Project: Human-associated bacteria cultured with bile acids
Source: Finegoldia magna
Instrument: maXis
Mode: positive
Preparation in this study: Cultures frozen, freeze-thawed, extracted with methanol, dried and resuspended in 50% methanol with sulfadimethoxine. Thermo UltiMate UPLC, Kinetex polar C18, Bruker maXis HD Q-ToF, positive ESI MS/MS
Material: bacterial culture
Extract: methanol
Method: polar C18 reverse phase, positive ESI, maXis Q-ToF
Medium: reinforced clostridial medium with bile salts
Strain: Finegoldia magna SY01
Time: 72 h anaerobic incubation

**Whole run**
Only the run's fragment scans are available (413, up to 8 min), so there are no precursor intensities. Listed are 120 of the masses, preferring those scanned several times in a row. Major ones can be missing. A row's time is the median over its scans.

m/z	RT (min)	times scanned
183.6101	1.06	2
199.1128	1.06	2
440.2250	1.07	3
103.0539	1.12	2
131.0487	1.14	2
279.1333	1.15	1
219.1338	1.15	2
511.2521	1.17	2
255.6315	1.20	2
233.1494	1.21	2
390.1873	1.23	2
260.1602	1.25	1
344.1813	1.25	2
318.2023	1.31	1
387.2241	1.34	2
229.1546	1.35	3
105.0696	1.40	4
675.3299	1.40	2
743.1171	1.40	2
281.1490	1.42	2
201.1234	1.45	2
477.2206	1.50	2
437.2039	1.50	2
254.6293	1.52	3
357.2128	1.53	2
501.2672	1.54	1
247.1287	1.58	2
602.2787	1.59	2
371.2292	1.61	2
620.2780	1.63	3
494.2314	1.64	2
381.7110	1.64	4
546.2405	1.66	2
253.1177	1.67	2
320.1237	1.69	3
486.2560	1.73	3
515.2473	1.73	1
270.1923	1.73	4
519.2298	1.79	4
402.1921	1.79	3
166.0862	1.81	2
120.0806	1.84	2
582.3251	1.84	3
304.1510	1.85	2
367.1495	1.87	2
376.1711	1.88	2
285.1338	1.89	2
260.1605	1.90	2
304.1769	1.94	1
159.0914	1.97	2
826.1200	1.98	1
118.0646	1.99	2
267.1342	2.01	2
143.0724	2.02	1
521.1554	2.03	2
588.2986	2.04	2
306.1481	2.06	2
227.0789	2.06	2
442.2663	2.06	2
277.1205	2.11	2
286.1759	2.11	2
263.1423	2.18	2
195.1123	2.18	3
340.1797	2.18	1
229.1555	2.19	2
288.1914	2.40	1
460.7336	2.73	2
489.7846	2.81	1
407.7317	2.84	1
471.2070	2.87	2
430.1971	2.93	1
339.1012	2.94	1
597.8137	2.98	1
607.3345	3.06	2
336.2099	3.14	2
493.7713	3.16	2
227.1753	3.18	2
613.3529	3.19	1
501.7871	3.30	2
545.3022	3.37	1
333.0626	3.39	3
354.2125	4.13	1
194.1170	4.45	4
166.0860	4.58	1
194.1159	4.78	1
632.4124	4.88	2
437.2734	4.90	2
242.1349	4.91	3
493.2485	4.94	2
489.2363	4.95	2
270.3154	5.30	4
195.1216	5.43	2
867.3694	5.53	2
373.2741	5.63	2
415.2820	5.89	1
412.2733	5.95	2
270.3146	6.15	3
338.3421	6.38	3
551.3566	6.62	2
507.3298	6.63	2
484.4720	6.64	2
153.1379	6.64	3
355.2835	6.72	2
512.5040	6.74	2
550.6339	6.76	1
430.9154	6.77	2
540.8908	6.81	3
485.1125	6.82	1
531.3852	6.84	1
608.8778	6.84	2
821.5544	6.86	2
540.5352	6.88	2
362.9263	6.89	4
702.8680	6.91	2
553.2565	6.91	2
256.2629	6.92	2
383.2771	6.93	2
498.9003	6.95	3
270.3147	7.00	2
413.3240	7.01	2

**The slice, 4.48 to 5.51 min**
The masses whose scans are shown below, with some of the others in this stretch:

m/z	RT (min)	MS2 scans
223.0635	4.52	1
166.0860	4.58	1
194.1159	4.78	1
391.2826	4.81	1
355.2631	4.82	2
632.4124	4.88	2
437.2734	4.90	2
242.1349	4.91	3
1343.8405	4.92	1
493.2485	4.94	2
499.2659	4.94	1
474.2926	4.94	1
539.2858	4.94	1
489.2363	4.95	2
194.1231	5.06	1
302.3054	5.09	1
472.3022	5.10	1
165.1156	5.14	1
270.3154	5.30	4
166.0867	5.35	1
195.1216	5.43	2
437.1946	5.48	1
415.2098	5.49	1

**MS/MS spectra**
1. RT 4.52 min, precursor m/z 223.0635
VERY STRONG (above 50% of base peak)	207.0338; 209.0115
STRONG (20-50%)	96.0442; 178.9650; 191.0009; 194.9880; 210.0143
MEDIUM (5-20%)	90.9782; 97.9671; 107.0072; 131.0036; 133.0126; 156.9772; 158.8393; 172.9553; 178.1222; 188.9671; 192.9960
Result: Tentative composition C9H19S3+. A better scan would help confirm this. Some main peaks are unassigned, so the spectrum may be mixed.

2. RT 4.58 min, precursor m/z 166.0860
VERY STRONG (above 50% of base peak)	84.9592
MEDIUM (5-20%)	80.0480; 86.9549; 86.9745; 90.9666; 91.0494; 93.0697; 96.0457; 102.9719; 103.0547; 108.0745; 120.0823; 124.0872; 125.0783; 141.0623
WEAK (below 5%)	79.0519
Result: The ion is C9H12NO2+. Some main peaks are unassigned, so the spectrum may be mixed.

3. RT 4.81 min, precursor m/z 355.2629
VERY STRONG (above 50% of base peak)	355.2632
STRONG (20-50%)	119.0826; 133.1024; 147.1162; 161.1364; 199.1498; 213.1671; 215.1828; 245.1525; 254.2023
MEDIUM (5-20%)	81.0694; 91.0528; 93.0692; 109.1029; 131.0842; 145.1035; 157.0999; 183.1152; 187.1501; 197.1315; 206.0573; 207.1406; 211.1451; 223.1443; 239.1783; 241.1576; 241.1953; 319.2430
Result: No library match. No confident formula. Precursor loses 2 H2O to 319.2430. Fragments with one fitting formula: 147.1162 C11H15+, 93.0692 C7H9+, 81.0694 C6H9+.

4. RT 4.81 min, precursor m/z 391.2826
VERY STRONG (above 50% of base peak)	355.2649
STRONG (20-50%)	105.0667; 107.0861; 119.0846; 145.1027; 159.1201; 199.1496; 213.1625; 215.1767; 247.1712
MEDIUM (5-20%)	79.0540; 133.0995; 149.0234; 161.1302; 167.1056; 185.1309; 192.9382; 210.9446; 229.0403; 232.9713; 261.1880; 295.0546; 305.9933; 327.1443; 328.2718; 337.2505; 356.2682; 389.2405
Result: The ion is C24H39O4+. A better scan would help confirm this.

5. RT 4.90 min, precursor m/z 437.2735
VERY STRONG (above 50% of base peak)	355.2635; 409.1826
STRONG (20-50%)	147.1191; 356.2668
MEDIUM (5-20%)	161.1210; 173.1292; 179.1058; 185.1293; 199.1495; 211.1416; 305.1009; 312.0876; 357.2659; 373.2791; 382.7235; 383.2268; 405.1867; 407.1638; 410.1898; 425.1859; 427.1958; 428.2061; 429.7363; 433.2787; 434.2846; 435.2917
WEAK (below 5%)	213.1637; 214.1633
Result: Tentative composition C25H41O4S+. A better scan would help confirm this. Some main peaks are unassigned, so the spectrum may be mixed.

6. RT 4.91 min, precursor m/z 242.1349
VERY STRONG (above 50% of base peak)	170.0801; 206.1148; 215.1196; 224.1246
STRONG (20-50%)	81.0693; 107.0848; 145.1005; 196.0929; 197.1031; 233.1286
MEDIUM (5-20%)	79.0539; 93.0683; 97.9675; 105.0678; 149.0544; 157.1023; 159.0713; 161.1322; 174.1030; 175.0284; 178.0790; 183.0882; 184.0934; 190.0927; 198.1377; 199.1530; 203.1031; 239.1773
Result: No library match. No confident formula. Precursor loses H2O to 224.1246, 2 H2O to 206.1148, C2H6O to 196.0929.

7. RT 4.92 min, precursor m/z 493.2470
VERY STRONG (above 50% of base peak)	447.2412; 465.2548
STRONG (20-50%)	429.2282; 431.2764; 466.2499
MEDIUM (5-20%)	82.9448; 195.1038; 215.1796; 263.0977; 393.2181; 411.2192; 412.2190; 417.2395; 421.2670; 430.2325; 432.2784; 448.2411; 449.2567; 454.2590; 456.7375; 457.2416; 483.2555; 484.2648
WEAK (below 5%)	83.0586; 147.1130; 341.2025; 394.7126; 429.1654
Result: Tentative composition C27H33N4O5+. A better scan would help confirm this.

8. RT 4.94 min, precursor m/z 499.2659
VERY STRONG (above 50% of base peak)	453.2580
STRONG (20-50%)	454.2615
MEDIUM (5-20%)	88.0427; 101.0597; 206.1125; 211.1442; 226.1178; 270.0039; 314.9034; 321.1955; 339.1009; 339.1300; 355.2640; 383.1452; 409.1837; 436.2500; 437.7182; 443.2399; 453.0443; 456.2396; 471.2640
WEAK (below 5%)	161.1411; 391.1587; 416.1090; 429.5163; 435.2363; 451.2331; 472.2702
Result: Tentative composition C27H40NaO7+. A better scan would help confirm this.

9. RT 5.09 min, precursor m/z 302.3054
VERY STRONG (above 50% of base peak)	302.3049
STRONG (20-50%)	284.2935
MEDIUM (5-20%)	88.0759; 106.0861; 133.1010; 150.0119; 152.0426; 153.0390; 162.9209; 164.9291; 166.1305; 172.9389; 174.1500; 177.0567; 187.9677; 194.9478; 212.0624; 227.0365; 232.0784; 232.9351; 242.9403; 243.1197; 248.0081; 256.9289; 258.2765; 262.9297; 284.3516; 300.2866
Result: The ion is C18H40NO2+.

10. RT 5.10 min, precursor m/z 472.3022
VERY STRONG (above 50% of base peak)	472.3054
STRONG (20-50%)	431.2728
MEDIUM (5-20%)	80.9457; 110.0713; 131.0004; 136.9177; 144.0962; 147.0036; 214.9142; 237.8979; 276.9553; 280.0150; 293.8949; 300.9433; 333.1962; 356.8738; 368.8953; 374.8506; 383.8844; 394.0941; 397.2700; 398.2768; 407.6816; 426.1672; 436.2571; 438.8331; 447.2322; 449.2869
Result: The ion is C26H43NNaO5+. A better scan would help confirm this.

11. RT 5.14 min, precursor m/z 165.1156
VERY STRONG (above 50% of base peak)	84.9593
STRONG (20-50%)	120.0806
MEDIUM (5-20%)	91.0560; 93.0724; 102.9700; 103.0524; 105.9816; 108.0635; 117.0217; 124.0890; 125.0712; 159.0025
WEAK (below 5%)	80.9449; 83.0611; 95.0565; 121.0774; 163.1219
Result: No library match. No confident formula. Fragments with one fitting formula: 120.0806 C8H10N+. Possible markers: 120.0806 (phenylalanine immonium).

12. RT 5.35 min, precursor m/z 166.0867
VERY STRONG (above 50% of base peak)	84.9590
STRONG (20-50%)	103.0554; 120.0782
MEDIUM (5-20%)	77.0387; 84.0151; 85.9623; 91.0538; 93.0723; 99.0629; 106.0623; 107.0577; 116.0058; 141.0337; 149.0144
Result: The ion is C9H12NO2+. A better scan would help confirm this. Some main peaks are unassigned, so the spectrum may be mixed.

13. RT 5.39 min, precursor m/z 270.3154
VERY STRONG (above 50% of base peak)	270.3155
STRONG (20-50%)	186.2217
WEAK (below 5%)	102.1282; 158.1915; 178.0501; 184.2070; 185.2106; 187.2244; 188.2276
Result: The ion is C18H40N+. (p = 0.98). Likely class: Organonitrogen compounds. A better scan would help confirm this.
Peak formulas, by exact mass:
- 102.1282 = C6H16N+
- 184.2070 = C12H26N+ (loss of C6H14)
- 186.2217 = C12H28N+ (loss of C6H12)
- 270.3155 = precursor

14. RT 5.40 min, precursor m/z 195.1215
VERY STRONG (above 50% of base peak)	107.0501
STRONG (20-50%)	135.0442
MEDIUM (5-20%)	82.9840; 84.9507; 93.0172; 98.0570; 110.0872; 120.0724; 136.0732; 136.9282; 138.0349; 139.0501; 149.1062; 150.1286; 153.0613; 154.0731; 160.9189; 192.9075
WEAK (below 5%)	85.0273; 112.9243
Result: Tentative composition C11H16NO2+. What was isolated is the M+1 isotope of that ion. (p = 0.67)

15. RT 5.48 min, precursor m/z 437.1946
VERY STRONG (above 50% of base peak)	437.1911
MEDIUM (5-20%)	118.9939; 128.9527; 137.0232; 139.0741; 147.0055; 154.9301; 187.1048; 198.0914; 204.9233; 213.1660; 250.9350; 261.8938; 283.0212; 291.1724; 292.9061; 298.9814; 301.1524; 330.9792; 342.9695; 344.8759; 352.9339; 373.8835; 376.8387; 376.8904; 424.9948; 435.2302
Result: Tentative composition C24H30NaO6+. A better scan would help confirm this. Some main peaks are unassigned, so the spectrum may be mixed.

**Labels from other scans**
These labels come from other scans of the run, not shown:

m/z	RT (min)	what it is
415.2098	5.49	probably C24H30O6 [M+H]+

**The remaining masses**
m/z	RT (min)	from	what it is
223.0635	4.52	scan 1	tentatively C9H19S3+ (the spectrum may be mixed)
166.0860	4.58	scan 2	probably C9H12NO2+ (the spectrum may be mixed)
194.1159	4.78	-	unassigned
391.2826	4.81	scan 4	probably C24H39O4+
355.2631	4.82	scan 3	unassigned
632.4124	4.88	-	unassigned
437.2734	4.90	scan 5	tentatively C25H41O4S+ (the spectrum may be mixed)
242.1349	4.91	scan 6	unassigned
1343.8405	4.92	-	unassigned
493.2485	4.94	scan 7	tentatively C27H33N4O5+
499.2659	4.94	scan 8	tentatively C27H40NaO7+
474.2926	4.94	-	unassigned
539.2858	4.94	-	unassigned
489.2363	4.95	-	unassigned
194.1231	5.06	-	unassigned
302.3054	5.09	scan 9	probably C18H40NO2+
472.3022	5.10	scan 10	probably C26H43NNaO5+
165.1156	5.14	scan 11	unassigned
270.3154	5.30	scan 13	probably C18H40N+
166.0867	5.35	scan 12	probably C9H12NO2+ (the spectrum may be mixed)
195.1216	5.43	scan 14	perhaps an isotope peak of C11H16NO2+
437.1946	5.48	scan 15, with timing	probably [M+Na]+ of the molecule that gives 415.2098 (C24H30O6)

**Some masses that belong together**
- At 5.49 min, 2 masses probably come from one molecule, C24H30O6: 415.2098 [M+H]+ and 437.1946 [M+Na]+.